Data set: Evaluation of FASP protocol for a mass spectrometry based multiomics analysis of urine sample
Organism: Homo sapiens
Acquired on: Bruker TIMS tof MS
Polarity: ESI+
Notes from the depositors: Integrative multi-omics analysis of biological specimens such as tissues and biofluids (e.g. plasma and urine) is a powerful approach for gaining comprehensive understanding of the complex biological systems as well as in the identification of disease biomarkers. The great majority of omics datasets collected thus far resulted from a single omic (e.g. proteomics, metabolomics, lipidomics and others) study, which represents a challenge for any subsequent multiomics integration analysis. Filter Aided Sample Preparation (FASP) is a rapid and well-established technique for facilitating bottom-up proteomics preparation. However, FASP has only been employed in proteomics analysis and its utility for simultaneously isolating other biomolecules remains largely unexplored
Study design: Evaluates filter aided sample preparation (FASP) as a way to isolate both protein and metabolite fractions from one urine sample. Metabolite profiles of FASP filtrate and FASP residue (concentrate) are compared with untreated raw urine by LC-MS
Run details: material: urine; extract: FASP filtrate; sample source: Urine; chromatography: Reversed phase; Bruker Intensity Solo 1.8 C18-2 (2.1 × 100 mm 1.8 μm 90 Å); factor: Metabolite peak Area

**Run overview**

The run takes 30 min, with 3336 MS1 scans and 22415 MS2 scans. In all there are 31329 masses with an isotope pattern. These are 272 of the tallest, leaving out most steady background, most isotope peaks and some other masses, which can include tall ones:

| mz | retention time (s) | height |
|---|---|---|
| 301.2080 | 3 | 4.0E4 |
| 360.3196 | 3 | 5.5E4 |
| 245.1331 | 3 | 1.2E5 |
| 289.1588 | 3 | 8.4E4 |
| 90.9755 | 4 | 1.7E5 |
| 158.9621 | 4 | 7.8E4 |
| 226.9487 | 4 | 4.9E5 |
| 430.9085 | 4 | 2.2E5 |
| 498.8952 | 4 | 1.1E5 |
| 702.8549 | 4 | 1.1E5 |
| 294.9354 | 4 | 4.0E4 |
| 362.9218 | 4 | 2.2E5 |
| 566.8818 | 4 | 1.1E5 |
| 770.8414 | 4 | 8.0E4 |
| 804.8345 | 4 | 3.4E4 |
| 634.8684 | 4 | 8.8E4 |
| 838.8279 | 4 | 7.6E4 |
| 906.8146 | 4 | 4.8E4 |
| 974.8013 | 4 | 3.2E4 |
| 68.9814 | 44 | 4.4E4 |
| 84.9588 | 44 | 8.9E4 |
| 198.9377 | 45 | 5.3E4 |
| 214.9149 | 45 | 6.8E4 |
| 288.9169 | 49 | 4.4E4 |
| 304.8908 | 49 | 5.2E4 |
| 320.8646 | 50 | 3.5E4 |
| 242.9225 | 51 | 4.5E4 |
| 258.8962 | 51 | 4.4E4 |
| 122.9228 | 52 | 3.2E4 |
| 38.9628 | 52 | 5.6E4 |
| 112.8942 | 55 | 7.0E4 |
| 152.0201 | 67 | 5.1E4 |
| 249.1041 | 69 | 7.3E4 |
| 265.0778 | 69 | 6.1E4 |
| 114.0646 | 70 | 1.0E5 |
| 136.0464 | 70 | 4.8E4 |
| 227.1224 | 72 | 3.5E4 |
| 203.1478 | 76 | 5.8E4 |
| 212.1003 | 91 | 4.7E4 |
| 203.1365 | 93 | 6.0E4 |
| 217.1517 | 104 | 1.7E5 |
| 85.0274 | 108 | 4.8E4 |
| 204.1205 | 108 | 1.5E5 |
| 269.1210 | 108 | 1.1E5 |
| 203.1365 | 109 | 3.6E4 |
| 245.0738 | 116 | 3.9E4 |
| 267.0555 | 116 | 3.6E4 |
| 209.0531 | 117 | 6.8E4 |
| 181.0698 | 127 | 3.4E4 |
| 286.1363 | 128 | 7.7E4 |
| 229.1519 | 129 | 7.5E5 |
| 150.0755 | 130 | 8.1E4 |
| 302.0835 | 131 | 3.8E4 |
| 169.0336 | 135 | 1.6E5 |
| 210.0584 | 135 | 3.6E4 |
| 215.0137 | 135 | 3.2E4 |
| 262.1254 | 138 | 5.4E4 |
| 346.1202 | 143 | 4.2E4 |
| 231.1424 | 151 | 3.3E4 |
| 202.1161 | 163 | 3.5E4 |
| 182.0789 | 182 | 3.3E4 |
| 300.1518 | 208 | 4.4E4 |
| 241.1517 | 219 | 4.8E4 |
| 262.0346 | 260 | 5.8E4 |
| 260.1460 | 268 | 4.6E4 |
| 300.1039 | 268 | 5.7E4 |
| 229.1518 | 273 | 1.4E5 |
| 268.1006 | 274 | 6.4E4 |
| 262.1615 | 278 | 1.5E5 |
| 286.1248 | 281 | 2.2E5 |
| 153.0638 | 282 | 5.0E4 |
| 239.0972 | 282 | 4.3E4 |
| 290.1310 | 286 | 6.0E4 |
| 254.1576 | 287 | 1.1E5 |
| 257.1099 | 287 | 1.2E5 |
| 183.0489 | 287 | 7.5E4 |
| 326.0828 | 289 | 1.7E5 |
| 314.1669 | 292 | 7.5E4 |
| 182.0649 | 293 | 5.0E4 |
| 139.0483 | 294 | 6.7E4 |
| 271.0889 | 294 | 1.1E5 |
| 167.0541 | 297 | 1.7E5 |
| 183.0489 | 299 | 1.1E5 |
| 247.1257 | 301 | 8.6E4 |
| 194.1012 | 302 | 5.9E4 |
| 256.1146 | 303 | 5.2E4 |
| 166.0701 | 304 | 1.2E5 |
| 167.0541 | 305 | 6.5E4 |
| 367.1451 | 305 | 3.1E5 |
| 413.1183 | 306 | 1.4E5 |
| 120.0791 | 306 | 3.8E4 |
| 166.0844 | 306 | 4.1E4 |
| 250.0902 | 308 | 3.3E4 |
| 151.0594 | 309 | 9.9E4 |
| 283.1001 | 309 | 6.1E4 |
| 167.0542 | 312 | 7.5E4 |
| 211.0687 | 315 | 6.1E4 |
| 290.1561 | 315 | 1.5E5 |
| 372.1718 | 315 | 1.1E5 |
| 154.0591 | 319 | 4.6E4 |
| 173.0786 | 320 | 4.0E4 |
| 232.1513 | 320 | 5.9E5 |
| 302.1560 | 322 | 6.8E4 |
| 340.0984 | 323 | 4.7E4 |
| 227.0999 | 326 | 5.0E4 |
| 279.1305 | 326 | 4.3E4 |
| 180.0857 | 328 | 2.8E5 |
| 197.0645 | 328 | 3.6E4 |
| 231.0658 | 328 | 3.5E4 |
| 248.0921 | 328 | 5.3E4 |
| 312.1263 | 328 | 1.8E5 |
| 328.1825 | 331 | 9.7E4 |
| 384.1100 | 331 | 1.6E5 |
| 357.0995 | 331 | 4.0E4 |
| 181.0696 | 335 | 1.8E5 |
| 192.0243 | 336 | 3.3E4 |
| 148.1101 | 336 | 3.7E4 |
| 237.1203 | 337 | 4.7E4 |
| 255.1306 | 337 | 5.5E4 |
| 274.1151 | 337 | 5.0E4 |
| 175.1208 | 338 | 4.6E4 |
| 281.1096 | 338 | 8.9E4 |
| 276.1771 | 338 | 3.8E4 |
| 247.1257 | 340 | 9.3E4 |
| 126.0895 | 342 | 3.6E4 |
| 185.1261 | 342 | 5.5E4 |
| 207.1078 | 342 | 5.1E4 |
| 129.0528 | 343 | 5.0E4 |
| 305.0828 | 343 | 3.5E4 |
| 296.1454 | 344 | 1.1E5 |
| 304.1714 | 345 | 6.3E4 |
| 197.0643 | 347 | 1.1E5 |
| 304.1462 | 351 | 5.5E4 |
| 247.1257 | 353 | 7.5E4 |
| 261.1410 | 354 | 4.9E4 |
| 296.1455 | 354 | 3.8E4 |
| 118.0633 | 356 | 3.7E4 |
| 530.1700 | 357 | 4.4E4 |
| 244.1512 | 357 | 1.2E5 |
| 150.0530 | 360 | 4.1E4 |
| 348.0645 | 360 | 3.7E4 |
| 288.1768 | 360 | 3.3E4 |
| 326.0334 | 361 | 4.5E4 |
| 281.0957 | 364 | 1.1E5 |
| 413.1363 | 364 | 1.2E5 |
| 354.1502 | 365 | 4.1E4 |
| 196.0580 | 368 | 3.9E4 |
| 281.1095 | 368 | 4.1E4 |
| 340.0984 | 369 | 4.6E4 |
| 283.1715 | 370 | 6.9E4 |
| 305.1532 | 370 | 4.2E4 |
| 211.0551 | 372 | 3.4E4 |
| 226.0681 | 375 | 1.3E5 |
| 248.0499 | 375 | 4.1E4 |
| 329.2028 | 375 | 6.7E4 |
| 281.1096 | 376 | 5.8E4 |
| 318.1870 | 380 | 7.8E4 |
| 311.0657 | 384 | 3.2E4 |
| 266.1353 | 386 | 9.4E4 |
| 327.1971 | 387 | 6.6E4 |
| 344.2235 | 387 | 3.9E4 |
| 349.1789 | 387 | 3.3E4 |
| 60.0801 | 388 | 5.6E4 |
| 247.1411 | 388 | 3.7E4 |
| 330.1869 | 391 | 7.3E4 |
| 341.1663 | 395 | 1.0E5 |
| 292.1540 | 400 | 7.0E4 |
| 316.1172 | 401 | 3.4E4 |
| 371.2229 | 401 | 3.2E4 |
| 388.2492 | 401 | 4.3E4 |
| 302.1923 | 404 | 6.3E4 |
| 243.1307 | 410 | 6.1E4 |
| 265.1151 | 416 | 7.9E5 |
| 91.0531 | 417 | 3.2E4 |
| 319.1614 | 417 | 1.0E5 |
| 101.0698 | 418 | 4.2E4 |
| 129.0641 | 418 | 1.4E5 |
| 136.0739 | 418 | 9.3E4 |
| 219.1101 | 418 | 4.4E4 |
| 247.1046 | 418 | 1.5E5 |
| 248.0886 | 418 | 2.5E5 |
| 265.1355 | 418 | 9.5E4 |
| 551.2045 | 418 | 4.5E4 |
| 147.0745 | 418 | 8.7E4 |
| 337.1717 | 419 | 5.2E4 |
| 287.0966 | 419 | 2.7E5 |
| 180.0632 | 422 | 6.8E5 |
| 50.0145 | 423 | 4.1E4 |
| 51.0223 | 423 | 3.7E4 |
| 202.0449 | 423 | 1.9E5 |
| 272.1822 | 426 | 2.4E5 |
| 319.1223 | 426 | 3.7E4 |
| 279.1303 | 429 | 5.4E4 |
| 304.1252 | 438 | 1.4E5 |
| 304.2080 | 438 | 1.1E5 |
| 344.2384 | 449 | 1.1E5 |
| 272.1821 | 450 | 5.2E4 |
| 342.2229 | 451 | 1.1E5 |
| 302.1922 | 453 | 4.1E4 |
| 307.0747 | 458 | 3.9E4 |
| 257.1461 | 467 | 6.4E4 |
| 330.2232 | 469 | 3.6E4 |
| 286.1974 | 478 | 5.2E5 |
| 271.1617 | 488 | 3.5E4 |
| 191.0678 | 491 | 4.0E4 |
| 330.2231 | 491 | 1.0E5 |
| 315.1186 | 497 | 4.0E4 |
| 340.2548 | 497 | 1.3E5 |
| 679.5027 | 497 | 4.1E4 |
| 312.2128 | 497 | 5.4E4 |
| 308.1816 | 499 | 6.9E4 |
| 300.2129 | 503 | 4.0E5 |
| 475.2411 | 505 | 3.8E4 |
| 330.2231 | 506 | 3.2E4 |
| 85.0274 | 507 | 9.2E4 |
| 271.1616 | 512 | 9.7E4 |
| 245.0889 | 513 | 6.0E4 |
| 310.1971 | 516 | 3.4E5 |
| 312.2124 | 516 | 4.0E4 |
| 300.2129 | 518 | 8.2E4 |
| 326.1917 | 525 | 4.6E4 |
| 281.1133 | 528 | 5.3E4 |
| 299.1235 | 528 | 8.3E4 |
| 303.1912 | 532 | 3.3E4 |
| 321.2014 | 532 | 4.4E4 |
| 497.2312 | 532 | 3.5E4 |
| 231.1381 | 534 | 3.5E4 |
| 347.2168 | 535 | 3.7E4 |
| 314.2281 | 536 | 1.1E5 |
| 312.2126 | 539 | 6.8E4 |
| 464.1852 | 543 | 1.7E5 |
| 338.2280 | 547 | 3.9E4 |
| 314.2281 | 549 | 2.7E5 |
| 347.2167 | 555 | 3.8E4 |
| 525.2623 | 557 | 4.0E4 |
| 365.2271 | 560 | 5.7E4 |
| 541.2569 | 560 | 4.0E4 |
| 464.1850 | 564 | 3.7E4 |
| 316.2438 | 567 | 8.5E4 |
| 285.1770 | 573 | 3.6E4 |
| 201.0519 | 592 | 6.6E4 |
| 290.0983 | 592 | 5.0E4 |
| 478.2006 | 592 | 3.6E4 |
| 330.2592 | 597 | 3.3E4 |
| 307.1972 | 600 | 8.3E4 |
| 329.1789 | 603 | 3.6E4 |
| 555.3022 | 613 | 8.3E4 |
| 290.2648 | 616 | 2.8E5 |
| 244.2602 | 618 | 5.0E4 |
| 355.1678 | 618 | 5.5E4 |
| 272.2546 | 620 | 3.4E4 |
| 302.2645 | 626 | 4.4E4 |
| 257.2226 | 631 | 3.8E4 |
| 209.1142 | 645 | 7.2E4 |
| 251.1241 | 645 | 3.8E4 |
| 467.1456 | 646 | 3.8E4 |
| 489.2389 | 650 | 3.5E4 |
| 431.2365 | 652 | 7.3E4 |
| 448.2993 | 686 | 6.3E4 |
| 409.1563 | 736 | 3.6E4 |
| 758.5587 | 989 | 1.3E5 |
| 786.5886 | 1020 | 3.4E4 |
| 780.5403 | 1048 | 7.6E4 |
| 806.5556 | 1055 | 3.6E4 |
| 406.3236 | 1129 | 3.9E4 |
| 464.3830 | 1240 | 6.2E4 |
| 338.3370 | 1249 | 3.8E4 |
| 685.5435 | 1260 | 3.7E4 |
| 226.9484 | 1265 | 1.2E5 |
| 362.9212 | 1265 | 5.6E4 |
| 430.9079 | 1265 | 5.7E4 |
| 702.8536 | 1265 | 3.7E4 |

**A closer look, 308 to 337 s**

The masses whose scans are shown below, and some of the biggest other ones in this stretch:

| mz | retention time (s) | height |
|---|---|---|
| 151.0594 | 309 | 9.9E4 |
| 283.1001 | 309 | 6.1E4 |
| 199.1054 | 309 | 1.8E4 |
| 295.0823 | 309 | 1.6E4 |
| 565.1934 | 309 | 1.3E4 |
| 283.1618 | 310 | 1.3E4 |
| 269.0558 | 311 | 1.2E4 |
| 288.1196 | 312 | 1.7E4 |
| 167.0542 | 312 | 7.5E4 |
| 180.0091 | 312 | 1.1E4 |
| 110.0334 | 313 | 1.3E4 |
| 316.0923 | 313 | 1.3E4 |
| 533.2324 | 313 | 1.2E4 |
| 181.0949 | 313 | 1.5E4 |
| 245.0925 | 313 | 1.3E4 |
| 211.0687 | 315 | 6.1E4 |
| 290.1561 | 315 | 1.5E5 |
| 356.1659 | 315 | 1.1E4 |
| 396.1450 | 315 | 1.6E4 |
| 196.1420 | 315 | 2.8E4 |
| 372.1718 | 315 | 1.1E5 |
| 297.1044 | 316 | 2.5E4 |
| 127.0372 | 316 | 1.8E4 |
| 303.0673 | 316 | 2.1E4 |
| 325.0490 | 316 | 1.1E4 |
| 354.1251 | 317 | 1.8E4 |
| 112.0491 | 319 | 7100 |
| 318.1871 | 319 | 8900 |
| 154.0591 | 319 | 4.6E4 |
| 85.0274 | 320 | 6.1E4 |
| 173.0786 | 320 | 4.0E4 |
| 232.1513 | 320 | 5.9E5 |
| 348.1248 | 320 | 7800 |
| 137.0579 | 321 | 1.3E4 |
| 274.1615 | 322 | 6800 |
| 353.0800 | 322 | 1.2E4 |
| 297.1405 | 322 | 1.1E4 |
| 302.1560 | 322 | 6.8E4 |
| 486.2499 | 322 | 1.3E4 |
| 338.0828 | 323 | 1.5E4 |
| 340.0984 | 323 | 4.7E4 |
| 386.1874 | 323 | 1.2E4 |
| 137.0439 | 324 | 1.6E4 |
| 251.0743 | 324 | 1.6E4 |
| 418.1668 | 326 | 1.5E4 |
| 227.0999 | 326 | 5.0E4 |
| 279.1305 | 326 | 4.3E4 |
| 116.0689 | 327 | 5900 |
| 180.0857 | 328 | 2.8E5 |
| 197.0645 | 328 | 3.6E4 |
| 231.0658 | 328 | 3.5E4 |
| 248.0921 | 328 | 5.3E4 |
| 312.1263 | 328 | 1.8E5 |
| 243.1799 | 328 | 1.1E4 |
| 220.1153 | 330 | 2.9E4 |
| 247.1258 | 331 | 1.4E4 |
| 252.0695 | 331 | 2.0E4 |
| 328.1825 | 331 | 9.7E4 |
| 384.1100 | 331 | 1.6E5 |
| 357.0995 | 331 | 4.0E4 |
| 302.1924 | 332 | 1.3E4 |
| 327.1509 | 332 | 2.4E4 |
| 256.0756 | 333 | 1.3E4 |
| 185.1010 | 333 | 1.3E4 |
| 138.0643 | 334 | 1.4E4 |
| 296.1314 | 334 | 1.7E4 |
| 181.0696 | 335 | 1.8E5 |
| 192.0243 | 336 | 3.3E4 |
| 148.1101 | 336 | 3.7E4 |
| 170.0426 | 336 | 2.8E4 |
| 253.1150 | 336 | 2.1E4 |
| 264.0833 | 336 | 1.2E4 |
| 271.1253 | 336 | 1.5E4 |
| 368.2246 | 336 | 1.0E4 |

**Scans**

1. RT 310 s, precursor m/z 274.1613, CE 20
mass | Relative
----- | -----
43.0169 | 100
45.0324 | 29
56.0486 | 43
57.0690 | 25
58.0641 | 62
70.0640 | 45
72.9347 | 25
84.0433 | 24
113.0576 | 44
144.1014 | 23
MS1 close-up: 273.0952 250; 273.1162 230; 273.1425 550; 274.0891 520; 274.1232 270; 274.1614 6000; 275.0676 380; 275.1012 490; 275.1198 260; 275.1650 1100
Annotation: Best ion formula, uncertain: C13H24NO5+. A better scan would help confirm this. Confidence 0.73.
Assigned peaks: 144.1014: C7H14NO2+; 113.0576: C6H9O2+; 84.0433: C4H6NO+; 70.0640: C4H8N+; 58.0641: C3H8N+; 57.0690: C4H9+; 56.0486: C3H6N+; 45.0324: C2H5O+; 43.0169: C2H3O+

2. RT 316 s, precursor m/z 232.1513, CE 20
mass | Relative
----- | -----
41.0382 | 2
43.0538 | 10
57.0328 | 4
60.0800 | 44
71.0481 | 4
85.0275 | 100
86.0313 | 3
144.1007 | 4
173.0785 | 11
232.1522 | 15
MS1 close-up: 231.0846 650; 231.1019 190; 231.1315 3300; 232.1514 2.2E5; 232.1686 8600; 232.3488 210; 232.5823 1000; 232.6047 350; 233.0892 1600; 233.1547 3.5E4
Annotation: The ion is C11H22NO4+. Confidence 0.92.
Assigned peaks: 232.1522: C11H22NO4+ precursor; 173.0785: C8H13O4+ (C3H9N lost); 85.0275: C4H5O2+; 71.0481: C4H7O+; 60.0800: C3H10N+; 57.0328: C3H5O+; 43.0538: C3H7+

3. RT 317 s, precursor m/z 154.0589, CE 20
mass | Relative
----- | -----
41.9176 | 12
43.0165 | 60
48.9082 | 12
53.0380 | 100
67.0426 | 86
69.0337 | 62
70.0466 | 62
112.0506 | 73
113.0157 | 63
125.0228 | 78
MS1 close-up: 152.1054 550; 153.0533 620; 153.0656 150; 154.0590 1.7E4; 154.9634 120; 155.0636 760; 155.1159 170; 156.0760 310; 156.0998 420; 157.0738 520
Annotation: Best ion formula, uncertain: C6H8N3O2+. A better scan would help confirm this. Confidence 0.73.
Assigned peaks: 112.0506: C4H6N3O+ (C2H2O lost); 69.0337: C4H5O+ (C2H3N3O lost); 53.0380: C4H5+; 43.0165: C2H3O+

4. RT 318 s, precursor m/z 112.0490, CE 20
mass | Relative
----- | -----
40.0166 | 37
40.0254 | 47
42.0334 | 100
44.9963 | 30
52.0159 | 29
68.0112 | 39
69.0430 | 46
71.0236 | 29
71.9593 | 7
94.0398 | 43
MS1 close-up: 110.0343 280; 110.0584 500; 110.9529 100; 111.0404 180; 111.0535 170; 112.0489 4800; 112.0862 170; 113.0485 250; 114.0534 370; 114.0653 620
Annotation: Comes out with scan 3, whose fragments include this mass, so it may be a piece formed before the scan. Without that clue: Likely formula C4H5N3O ([M+H]+, ion C4H6N3O+). Confidence 0.91.
Assigned peaks: 94.0398: C4H4N3+ (H2O lost); 71.0236: C2H3N2O+ (C2H3N lost); 69.0430: C3H5N2+ (HNCO lost); 68.0112: C3H2NO+ (CH4N2 lost); 42.0334: C2H4N+ (C2H2N2O lost); 40.0166: C2H2N+ (C2H4N2O lost)
Ranked candidates for C4H5N3O [M+H]+: Cytosine, N=c1ccnc(O)[nH]1 (0.43); something else (0.57)

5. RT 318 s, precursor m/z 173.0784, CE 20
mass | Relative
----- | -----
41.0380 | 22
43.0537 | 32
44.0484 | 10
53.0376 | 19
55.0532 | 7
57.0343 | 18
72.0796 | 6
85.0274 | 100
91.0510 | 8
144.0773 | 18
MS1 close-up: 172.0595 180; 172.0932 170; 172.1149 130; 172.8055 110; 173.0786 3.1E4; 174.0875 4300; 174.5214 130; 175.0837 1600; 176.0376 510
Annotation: Appears at about the same time as scan 2, whose fragments include this mass, so it may be a piece formed before the scan. Going by this scan only: The ion is C8H13O4+. Possibly formed in the source. Confidence 1.00.
Assigned peaks: 85.0274: C4H5O2+ (C4H8O2 lost); 57.0343: C3H5O+; 55.0532: C4H7+; 53.0376: C4H5+; 43.0537: C3H7+; 41.0380: C3H5+

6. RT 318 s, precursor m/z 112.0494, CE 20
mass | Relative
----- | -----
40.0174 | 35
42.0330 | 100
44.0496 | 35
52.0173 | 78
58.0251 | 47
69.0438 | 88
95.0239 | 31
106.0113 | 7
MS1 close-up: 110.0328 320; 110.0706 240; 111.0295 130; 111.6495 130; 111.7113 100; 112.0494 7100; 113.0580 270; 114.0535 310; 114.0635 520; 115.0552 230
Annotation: Appears at about the same time as scan 3, which has this ion among its fragments, so it may be a piece formed before the scan. Going by this scan only: The ion is C4H6N3O+. Confidence 1.00. Class: Diazines.
Assigned peaks: 95.0239: C4H3N2O+ (NH3 lost); 69.0438: C3H5N2+ (HNCO lost); 52.0173: C3H2N+ (CH4N2O lost); 44.0496: C2H6N+ (C2N2O lost); 42.0330: C2H4N+ (C2H2N2O lost); 40.0174: C2H2N+ (C2H4N2O lost)

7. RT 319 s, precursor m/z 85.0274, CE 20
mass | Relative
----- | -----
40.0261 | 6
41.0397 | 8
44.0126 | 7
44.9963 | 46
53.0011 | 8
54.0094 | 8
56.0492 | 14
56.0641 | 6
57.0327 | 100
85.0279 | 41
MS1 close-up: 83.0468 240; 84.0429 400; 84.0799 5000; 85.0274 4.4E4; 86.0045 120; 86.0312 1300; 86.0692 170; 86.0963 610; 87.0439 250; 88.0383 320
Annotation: Appears at about the same time as scan 2, whose fragments include this mass, so it may be a piece formed before the scan. From this scan alone: Likely formula C4H4O2 ([M+H]+, ion C4H5O2+). A better scan would help confirm this. Confidence 0.75.
Assigned peaks: 85.0279: C4H5O2+ precursor; 57.0327: C3H5O+ (CO lost); 53.0011: C3HO+ (CH4O lost); 44.9963: CHO2+ (C3H4 lost); 41.0397: C3H5+ (CO2 lost)

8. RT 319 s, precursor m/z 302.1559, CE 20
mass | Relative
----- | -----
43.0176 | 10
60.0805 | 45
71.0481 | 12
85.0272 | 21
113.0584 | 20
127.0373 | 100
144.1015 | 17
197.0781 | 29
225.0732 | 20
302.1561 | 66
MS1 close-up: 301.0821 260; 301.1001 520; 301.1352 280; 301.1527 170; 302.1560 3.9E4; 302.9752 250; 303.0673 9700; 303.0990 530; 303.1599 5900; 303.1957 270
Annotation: Likely formula C14H23NO6 ([M+H]+, ion C14H24NO6+). Confidence 0.90. Class: Fatty Acyls.
Assigned peaks: 302.1561: C14H24NO6+ precursor; 225.0732: C11H13O5+; 197.0781: C10H13O4+; 144.1015: C7H14NO2+; 127.0373: C6H7O3+; 113.0584: C6H9O2+; 85.0272: C4H5O2+; 71.0481: C4H7O+; 60.0805: C3H10N+; 43.0176: C2H3O+

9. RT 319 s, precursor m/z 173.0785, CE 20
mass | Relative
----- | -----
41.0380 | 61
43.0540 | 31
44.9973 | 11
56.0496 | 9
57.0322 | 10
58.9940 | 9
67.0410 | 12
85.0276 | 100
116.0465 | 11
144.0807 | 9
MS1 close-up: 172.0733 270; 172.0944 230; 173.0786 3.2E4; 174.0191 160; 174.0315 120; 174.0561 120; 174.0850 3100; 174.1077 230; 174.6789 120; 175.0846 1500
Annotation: Comes out with scan 2, which has this ion among its fragments, so it may be a piece broken off in the ion source. Going by this scan only: The ion is C8H13O4+. Possibly formed in the source. Confidence 1.00.
Assigned peaks: 85.0276: C4H5O2+ (C4H8O2 lost); 57.0322: C3H5O+; 44.9973: CHO2+; 43.0540: C3H7+; 41.0380: C3H5+

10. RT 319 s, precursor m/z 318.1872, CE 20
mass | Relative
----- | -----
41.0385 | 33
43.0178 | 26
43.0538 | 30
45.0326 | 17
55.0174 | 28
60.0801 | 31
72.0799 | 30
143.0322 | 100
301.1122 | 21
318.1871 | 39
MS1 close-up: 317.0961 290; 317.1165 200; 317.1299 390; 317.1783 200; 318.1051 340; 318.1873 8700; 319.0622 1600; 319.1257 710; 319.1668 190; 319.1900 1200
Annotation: Best ion formula, uncertain: C15H28NO6+. A better scan would help confirm this. Confidence 0.77.
Assigned peaks: 318.1871: C15H28NO6+ precursor; 143.0322: C6H7O4+; 72.0799: C4H10N+; 60.0801: C3H10N+; 55.0174: C3H3O+; 45.0326: C2H5O+; 43.0538: C3H7+; 43.0178: C2H3O+; 41.0385: C3H5+

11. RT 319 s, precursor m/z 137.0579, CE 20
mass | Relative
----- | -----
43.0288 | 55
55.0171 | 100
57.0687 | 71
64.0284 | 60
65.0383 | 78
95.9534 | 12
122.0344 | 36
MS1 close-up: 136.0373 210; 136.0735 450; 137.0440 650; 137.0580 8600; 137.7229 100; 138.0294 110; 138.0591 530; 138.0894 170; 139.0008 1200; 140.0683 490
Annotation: The ion is C8H9O2+. A better scan would help confirm this. Confidence 0.93.
Assigned peaks: 65.0383: C5H5+ (C3H4O2 lost); 55.0171: C3H3O+ (C5H6O lost)
Ranked candidates for C8H8O2 [M+H]+: 3-Methoxybenzaldehyde, COc1cccc(C=O)c1 (0.20); Methyl benzoate, COC(=O)c1ccccc1 (0.18); 2,5-diethynyl-1,4-dioxane, C#CC1COC(C#C)CO1 (0.06); something else (0.56)

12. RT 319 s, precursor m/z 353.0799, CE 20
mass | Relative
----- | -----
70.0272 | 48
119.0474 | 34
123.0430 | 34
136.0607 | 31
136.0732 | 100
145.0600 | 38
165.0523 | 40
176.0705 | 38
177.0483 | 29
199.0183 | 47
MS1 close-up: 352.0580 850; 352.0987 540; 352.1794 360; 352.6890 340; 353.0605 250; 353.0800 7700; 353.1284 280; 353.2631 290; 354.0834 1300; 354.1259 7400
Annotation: Mass differences fit C6H8O6 to 177.0483. Small ions: 70.0272 C3H4NO+. Ranked ion formulas (unconfirmed): C11H17N2O11+ 0.16. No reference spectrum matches.

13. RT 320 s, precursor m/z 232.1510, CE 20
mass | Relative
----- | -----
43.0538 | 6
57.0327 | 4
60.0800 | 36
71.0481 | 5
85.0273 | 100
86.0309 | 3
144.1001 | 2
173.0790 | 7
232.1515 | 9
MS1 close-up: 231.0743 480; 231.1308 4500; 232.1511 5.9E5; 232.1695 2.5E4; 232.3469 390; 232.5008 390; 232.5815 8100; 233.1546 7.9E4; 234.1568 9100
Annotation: The ion is C11H22NO4+. Confidence 0.96. Class: Fatty Acyls. A better scan would help confirm this.
Assigned peaks: 232.1515: C11H22NO4+ precursor; 173.0790: C8H13O4+ (C3H9N lost); 85.0273: C4H5O2+; 71.0481: C4H7O+; 60.0800: C3H10N+; 43.0538: C3H7+

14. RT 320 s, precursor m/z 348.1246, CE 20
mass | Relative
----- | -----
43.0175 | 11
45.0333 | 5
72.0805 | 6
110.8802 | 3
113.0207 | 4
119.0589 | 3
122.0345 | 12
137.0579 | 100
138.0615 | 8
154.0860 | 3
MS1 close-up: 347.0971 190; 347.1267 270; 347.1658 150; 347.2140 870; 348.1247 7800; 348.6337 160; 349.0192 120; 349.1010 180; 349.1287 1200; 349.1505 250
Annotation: Best ion formula, uncertain: C14H22NO9+. The call may need more than this one scan. Confidence 0.52.
Assigned peaks: 137.0579: C8H9O2+; 72.0805: C4H10N+; 45.0333: C2H5O+; 43.0175: C2H3O+

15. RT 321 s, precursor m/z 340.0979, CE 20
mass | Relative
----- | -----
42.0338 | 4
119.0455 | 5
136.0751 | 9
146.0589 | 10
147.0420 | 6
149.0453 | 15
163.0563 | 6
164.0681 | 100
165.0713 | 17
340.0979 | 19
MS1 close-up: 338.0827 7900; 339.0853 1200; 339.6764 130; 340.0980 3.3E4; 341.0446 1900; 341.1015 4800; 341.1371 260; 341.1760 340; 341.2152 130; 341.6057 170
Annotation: Likely formula C15H17NO8 ([M+H]+, ion C15H18NO8+). Confidence 0.83.
Assigned peaks: 340.0979: C15H18NO8+ precursor; 164.0681: C9H10NO2+; 149.0453: C5H9O5+; 147.0420: C9H7O2+; 146.0589: C9H8NO+; 136.0751: C8H10NO+

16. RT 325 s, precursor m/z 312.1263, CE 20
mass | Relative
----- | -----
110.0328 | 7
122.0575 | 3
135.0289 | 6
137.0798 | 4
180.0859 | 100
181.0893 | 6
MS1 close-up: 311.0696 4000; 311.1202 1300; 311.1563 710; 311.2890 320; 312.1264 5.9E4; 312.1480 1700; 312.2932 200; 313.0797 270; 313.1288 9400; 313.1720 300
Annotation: The ion is C12H18N5O5+. Confidence 1.00. Class: Purine nucleosides.
Assigned peaks: 110.0328: C4H4N3O+

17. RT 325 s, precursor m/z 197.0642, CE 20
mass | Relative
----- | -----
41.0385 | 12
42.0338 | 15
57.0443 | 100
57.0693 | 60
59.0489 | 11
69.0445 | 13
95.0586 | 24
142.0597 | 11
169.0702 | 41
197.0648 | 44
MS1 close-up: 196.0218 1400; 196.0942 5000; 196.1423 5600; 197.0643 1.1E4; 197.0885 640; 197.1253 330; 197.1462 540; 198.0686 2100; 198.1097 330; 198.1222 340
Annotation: Likely formula C7H8N4O3 ([M+H]+, ion C7H9N4O3+). Confidence 0.96. Class: Imidazopyrimidines.
Assigned peaks: 197.0648: C7H9N4O3+ precursor; 169.0702: C6H9N4O2+ (CO lost); 142.0597: C5H8N3O2+ (C2HNO lost); 95.0586: C5H7N2+; 69.0445: C3H5N2+; 59.0489: C3H7O+; 57.0693: C4H9+; 57.0443: C2H5N2+; 42.0338: C2H4N+; 41.0385: C3H5+
Ranked candidates for C7H8N4O3 [M+H]+: 1,3-dimethyluric acid, Cn1c(=O)c2[nH]c(=O)[nH]c2n(C)c1=O (0.44); 1,9-dimethyluric acid, Cn1c(=O)[nH]c2c([nH]c(=O)n2C)c1=O (0.07); CN1C(=O)NC2=NC(=O)N(C)C2C1=O (0.04); something else (0.45)

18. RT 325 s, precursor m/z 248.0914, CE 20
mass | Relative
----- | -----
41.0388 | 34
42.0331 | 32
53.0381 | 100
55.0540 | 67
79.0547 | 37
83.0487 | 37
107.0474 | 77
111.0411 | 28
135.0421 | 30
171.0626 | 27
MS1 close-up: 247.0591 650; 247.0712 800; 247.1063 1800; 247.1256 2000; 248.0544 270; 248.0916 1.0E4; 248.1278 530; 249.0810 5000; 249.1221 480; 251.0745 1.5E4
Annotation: Ion C13H14NO4+; neutral C13H13NO4, RDBE 8; structure open.
Assigned peaks: 171.0626: C8H11O4+ (C5H3N lost); 135.0421: C8H7O2+; 107.0474: C7H7O+; 83.0487: C5H7O+; 79.0547: C6H7+; 55.0540: C4H7+; 53.0381: C4H5+; 42.0331: C2H4N+; 41.0388: C3H5+

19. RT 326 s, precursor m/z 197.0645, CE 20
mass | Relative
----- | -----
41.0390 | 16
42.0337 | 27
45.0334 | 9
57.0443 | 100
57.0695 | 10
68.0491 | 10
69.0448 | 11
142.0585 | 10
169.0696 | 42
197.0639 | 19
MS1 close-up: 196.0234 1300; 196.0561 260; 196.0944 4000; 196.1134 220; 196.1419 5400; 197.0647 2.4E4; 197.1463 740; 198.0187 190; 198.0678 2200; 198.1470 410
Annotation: Likely formula C7H8N4O3 ([M+H]+, ion C7H9N4O3+). Confidence 0.96. Class: Imidazopyrimidines.
Assigned peaks: 197.0639: C7H9N4O3+ precursor; 169.0696: C6H9N4O2+ (CO lost); 142.0585: C5H8N3O2+ (C2HNO lost); 69.0448: C3H5N2+; 68.0491: C4H6N+; 57.0695: C4H9+; 57.0443: C2H5N2+; 45.0334: C2H5O+; 42.0337: C2H4N+; 41.0390: C3H5+
Ranked candidates for C7H8N4O3 [M+H]+: 1,3-dimethyluric acid, Cn1c(=O)c2[nH]c(=O)[nH]c2n(C)c1=O (0.44); 1,9-dimethyluric acid, Cn1c(=O)[nH]c2c([nH]c(=O)n2C)c1=O (0.07); CN1C(=O)NC2=NC(=O)N(C)C2C1=O (0.04); something else (0.45)

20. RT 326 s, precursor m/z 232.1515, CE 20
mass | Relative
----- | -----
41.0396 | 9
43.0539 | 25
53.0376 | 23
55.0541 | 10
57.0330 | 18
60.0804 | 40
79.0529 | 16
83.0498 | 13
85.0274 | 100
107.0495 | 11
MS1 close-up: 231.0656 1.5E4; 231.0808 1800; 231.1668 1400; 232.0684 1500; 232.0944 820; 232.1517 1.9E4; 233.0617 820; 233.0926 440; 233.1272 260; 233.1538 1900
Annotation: Level 3: CAR 4:0 | C11H21NO4 | [M+H]+.
Assigned peaks: 107.0495: C7H7O+; 85.0274: C4H5O2+; 83.0498: C5H7O+; 79.0529: C6H7+; 60.0804: C3H10N+; 57.0330: C3H5O+; 55.0541: C4H7+; 53.0376: C4H5+; 43.0539: C3H7+; 41.0396: C3H5+

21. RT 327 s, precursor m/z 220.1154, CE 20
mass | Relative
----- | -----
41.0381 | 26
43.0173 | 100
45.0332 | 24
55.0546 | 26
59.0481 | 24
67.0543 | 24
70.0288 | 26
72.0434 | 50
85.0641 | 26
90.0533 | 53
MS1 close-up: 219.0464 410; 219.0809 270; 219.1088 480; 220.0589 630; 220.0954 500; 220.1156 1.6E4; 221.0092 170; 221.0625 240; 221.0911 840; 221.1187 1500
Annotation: Likely formula C9H17NO5 ([M+H]+, ion C9H18NO5+). Confidence 0.96.
Assigned peaks: 90.0533: C3H8NO2+; 85.0641: C5H9O+; 72.0434: C3H6NO+; 70.0288: C3H4NO+; 67.0543: C5H7+; 59.0481: C3H7O+; 55.0546: C4H7+; 45.0332: C2H5O+; 43.0173: C2H3O+; 41.0381: C3H5+
Ranked candidates for C9H17NO5 [M+H]+: pantothenic acid, CC(C)(CO)C(O)C(=O)NCCC(=O)O (0.22); something else (0.78)

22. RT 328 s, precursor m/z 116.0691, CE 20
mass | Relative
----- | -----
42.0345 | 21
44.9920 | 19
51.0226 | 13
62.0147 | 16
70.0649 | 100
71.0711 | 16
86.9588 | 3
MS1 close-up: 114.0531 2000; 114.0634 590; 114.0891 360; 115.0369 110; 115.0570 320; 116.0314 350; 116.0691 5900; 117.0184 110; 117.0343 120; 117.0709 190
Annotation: The ion is C5H10NO2+. Confidence 0.97. Class: Carboxylic acids and derivatives. Possibly formed in the source.
Assigned peaks: 70.0649: C4H8N+ (CH2O2 lost); 51.0226: C4H3+; 42.0345: C2H4N+ (C3H6O2 lost)

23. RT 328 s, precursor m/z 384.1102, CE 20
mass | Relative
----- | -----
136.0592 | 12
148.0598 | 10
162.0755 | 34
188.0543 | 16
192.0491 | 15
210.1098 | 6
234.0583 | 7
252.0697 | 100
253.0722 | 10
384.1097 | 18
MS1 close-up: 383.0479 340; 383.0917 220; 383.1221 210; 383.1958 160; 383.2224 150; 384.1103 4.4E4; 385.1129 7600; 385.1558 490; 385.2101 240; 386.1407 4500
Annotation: [M+H]+ of C14H17N5O8: S-N6-succinyladenosine, O=C(O)CC(Nc1ncnc2c1ncn2C1OC(CO)C(O)C1O)C(=O)O. Confidence 0.94. Class: Purine nucleosides.
Ranked candidates for C14H17N5O8 [M+H]+: S-N6-succinyladenosine, O=C(O)CC(Nc1ncnc2c1ncn2C1OC(CO)C(O)C1O)C(=O)O (0.94); something else (0.06)

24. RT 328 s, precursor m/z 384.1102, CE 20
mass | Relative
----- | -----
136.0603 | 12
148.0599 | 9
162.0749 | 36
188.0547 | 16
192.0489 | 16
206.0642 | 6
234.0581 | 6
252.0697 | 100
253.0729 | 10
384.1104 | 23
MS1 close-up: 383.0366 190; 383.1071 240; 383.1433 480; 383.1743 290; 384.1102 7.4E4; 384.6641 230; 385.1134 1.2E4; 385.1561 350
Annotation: [M+H]+ of C14H17N5O8: S-N6-succinyladenosine, O=C(O)CC(Nc1ncnc2c1ncn2C1OC(CO)C(O)C1O)C(=O)O. Confidence 0.95. Class: Purine nucleosides.
Assigned peaks: 384.1104: C14H18N5O8+ precursor; 234.0581: C8H12NO7+
Ranked candidates for C14H17N5O8 [M+H]+: S-N6-succinyladenosine, O=C(O)CC(Nc1ncnc2c1ncn2C1OC(CO)C(O)C1O)C(=O)O (0.95); something else (0.05)

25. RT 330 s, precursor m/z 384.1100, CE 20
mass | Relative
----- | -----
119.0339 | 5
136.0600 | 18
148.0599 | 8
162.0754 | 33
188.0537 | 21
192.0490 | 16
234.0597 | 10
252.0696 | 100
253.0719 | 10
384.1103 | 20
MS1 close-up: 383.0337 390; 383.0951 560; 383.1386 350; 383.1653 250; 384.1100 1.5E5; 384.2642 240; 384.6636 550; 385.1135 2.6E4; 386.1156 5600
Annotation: [M+H]+ of C14H17N5O8: S-N6-succinyladenosine, O=C(O)CC(Nc1ncnc2c1ncn2C1OC(CO)C(O)C1O)C(=O)O. Confidence 0.96. Class: Purine nucleosides.
Ranked candidates for C14H17N5O8 [M+H]+: S-N6-succinyladenosine, O=C(O)CC(Nc1ncnc2c1ncn2C1OC(CO)C(O)C1O)C(=O)O (0.96); something else (0.04)

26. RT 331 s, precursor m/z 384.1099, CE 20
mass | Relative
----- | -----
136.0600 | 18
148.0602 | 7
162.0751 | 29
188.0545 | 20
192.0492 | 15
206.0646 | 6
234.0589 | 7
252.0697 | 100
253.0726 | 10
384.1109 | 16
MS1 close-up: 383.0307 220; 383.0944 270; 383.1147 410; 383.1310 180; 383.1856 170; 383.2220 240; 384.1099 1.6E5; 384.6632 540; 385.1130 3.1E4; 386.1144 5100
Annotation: [M+H]+ of C14H17N5O8: S-N6-succinyladenosine, O=C(O)CC(Nc1ncnc2c1ncn2C1OC(CO)C(O)C1O)C(=O)O. Confidence 0.96. Class: Purine nucleosides.
Ranked candidates for C14H17N5O8 [M+H]+: S-N6-succinyladenosine, O=C(O)CC(Nc1ncnc2c1ncn2C1OC(CO)C(O)C1O)C(=O)O (0.96); something else (0.04)

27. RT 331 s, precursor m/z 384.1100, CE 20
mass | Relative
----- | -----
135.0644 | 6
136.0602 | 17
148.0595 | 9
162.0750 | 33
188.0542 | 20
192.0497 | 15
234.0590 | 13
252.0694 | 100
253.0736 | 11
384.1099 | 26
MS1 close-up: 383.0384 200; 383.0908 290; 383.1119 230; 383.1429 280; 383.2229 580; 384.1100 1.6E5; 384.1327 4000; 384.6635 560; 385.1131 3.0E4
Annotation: [M+H]+ of C14H17N5O8: S-N6-succinyladenosine, O=C(O)CC(Nc1ncnc2c1ncn2C1OC(CO)C(O)C1O)C(=O)O. Confidence 0.96. Class: Purine nucleosides.
Ranked candidates for C14H17N5O8 [M+H]+: S-N6-succinyladenosine, O=C(O)CC(Nc1ncnc2c1ncn2C1OC(CO)C(O)C1O)C(=O)O (0.96); something else (0.04)

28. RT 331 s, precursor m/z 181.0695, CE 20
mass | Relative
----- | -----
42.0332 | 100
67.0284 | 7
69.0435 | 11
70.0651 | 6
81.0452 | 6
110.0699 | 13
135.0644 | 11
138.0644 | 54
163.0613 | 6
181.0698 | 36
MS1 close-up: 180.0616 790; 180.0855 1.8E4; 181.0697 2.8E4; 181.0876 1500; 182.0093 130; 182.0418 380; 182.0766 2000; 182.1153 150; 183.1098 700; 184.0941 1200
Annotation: The ion is C7H9N4O2+. Confidence 1.00. Class: Imidazopyrimidines.
Assigned peaks: 181.0698: C7H9N4O2+ precursor; 163.0613: C7H7N4O+ (H2O lost); 138.0644: C6H8N3O+ (HNCO lost); 135.0644: C6H7N4+ (CH2O2 lost); 110.0699: C5H8N3+ (C2HNO2 lost); 81.0452: C4H5N2+; 70.0651: C4H8N+; 69.0435: C3H5N2+; 67.0284: C3H3N2+; 42.0332: C2H4N+

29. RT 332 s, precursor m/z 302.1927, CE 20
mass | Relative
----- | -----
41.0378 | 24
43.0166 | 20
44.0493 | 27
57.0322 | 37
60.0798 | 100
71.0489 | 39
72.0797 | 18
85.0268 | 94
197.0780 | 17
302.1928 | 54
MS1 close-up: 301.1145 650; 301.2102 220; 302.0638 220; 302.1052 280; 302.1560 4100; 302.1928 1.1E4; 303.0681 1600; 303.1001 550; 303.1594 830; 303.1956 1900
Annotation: Level 3: CAR 8:1;O | C15H27NO5 | [M+H]+.
Assigned peaks: 302.1928: C15H28NO5+ precursor; 85.0268: C4H5O2+; 72.0797: C4H10N+; 71.0489: C4H7O+; 60.0798: C3H10N+; 57.0322: C3H5O+; 44.0493: C2H6N+; 43.0166: C2H3O+; 41.0378: C3H5+

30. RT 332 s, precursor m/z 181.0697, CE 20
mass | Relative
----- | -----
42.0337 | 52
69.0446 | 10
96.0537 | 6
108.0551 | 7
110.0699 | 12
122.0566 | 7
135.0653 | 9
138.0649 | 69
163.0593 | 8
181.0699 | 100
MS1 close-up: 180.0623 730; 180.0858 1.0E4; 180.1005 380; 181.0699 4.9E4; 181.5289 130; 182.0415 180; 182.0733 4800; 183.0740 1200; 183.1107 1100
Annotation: The ion is C7H9N4O2+. Confidence 1.00. Class: Imidazopyrimidines.
Assigned peaks: 181.0699: C7H9N4O2+ precursor; 163.0593: C7H7N4O+ (H2O lost); 138.0649: C6H8N3O+ (HNCO lost); 135.0653: C6H7N4+ (CH2O2 lost); 110.0699: C5H8N3+ (C2HNO2 lost); 108.0551: C5H6N3+ (C2H3NO2 lost); 96.0537: C4H6N3+ (C3H3NO2 lost); 69.0446: C3H5N2+; 42.0337: C2H4N+

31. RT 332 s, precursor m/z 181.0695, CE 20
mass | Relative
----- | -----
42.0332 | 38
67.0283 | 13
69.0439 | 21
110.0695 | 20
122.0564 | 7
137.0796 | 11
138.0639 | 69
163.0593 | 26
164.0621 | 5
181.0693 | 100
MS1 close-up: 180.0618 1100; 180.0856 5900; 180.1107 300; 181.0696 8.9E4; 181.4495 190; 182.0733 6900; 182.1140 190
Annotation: The ion is C7H9N4O2+. Confidence 1.00. Class: Imidazopyrimidines.
Assigned peaks: 181.0693: C7H9N4O2+ precursor; 163.0593: C7H7N4O+ (H2O lost); 138.0639: C6H8N3O+ (HNCO lost); 137.0796: C6H9N4+ (CO2 lost); 110.0695: C5H8N3+ (C2HNO2 lost); 69.0439: C3H5N2+; 67.0283: C3H3N2+; 42.0332: C2H4N+

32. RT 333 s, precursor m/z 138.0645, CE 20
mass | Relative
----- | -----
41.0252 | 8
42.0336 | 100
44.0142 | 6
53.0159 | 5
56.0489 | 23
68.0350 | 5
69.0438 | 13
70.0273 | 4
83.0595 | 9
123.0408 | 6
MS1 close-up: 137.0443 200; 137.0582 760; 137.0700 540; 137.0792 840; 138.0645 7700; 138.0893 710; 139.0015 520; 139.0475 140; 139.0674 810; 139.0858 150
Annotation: Comes out with scan 28, whose fragments include this mass, so it may be a piece broken off in the ion source. Without that clue: Likely formula C6H7N3O ([M+H]+, ion C6H8N3O+). Confidence 0.92.
Assigned peaks: 83.0595: C4H7N2+ (C2HNO lost); 70.0273: C3H4NO+ (C3H4N2 lost); 69.0438: C3H5N2+ (C3H3NO lost); 56.0489: C3H6N+ (C3H2N2O lost); 44.0142: CH2NO+ (C5H6N2 lost); 42.0336: C2H4N+ (C4H4N2O lost)

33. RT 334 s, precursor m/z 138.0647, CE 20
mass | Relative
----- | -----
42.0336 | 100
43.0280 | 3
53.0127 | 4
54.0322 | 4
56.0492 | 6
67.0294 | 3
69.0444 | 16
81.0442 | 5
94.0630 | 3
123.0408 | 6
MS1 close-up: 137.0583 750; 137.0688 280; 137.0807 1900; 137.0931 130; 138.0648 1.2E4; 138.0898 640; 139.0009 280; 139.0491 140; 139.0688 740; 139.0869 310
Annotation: Comes out with scan 28, which has this ion among its fragments, so it may be a piece broken off in the ion source. Without that clue: Likely formula C6H7N3O ([M+H]+, ion C6H8N3O+). Confidence 0.94.
Assigned peaks: 81.0442: C4H5N2+ (C2H3NO lost); 69.0444: C3H5N2+ (C3H3NO lost); 56.0492: C3H6N+ (C3H2N2O lost); 53.0127: C2HN2+ (C4H7NO lost); 42.0336: C2H4N+ (C4H4N2O lost)

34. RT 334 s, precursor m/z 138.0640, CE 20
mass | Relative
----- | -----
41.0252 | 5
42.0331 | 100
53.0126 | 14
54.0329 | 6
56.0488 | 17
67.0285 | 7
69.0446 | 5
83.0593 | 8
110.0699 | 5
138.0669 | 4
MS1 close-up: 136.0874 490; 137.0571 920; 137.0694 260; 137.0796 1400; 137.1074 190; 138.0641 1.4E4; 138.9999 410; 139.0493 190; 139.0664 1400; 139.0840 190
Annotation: Elutes with scan 28, whose fragments include this mass, so it may be a piece broken off in the ion source. Going by this scan only: Likely formula C6H7N3O ([M+H]+, ion C6H8N3O+). Confidence 0.93.
Assigned peaks: 138.0669: C6H8N3O+ precursor; 110.0699: C5H8N3+ (CO lost); 83.0593: C4H7N2+ (C2HNO lost); 69.0446: C3H5N2+ (C3H3NO lost); 67.0285: C3H3N2+ (C3H5NO lost); 56.0488: C3H6N+ (C3H2N2O lost); 54.0329: C3H4N+ (C3H4N2O lost); 53.0126: C2HN2+ (C4H7NO lost); 42.0331: C2H4N+ (C4H4N2O lost)

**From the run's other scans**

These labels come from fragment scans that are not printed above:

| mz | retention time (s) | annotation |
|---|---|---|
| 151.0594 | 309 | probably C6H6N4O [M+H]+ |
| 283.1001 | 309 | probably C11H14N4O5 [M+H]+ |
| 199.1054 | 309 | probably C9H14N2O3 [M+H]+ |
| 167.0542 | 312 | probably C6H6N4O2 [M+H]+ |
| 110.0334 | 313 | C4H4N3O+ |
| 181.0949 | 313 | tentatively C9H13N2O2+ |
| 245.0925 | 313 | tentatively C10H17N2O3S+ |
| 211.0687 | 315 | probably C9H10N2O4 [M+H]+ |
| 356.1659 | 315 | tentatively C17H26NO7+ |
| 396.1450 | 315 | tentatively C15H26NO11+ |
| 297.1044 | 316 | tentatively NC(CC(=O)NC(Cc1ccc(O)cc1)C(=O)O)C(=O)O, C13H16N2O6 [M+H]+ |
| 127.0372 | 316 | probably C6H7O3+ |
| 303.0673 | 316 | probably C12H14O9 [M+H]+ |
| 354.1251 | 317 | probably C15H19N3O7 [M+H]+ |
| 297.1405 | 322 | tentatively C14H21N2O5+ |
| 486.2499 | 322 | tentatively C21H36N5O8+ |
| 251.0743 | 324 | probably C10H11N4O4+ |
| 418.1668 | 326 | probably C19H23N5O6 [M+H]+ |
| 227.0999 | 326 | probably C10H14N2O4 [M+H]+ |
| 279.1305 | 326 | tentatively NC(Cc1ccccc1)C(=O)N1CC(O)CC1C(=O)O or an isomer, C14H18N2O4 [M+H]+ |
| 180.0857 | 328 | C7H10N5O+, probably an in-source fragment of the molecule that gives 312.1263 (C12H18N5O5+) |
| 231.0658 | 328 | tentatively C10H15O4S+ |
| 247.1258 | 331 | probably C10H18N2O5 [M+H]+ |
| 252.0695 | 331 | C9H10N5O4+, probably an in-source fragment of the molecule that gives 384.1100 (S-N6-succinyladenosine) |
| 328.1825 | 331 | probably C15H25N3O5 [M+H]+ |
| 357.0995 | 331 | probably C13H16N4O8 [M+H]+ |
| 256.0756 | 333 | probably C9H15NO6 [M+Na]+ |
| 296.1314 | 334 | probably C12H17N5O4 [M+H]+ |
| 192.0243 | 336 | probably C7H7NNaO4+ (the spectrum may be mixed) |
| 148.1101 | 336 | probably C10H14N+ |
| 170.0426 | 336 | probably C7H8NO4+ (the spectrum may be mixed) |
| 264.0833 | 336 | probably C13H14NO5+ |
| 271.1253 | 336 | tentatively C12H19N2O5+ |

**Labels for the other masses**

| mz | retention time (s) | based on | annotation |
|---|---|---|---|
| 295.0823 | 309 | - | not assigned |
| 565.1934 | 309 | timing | probably [2M+H]+ of the molecule that gives 283.1001 (C11H14N4O5) |
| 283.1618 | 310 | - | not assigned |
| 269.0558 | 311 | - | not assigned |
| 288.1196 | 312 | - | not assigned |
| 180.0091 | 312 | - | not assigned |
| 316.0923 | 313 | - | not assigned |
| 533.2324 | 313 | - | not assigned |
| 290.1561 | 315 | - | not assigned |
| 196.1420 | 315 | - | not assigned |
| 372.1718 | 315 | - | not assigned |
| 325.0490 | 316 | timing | probably [M+Na]+ of the molecule that gives 303.0673 (C12H14O9) |
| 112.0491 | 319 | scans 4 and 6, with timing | C4H6N3O+, probably an in-source fragment of the molecule that gives 154.0591 (tentatively C6H8N3O2+) |
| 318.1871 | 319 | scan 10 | tentatively C15H28NO6+ |
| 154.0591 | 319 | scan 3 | tentatively C6H8N3O2+ |
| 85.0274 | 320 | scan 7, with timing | C4H5O2+, probably an in-source fragment of the molecule that gives 232.1513 (CAR 4:0) |
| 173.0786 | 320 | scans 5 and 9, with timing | C8H13O4+, probably an in-source fragment of the molecule that gives 232.1513 (CAR 4:0) |
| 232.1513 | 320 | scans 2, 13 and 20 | CAR 4:0, C11H21NO4 [M+H]+ |
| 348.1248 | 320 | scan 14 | tentatively C14H22NO9+ |
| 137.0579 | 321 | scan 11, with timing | C8H9O2+, probably an in-source fragment of the molecule that gives 348.1248 (tentatively C14H22NO9+) |
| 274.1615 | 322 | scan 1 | tentatively C13H24NO5+ |
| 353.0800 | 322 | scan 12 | not assigned |
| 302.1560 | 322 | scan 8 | probably C14H23NO6 [M+H]+ |
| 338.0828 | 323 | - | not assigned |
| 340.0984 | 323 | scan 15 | probably C15H17NO8 [M+H]+ |
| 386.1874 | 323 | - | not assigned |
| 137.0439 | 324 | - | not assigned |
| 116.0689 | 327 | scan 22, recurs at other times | C5H10NO2+ (perhaps background, or a peak's tail) |
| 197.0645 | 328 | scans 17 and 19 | probably C7H8N4O3 [M+H]+ |
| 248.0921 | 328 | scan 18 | C13H14NO4+ |
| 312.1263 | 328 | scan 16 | C12H18N5O5+ |
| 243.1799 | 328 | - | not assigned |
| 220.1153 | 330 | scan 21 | probably C9H17NO5 [M+H]+ |
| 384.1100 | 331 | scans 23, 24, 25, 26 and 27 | S-N6-succinyladenosine, C14H17N5O8 [M+H]+ |
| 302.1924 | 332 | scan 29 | CAR 8:1;O, C15H27NO5 [M+H]+ |
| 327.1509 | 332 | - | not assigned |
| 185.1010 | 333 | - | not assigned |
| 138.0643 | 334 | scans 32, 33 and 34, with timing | C6H8N3O+, probably an in-source fragment of the molecule that gives 181.0696 (C7H9N4O2+) |
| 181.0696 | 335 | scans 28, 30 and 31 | C7H9N4O2+ |
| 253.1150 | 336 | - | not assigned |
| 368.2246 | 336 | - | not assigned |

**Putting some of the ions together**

- At 309 s, 2 masses probably come from one molecule, C11H14N4O5: 283.1001 [M+H]+ and 565.1934 [2M+H]+.
- At 316 s, 2 masses probably come from one molecule, C12H14O9: 303.0673 [M+H]+ and 325.0490 [M+Na]+.
- At 320 s, 3 masses probably come from one molecule, CAR 4:0 (C11H21NO4): 232.1513 [M+H]+, 85.0274 fragment and 173.0786 fragment.
- At 331 s, 2 masses probably come from one molecule, S-N6-succinyladenosine (C14H17N5O8): 384.1100 [M+H]+ and 252.0695 fragment.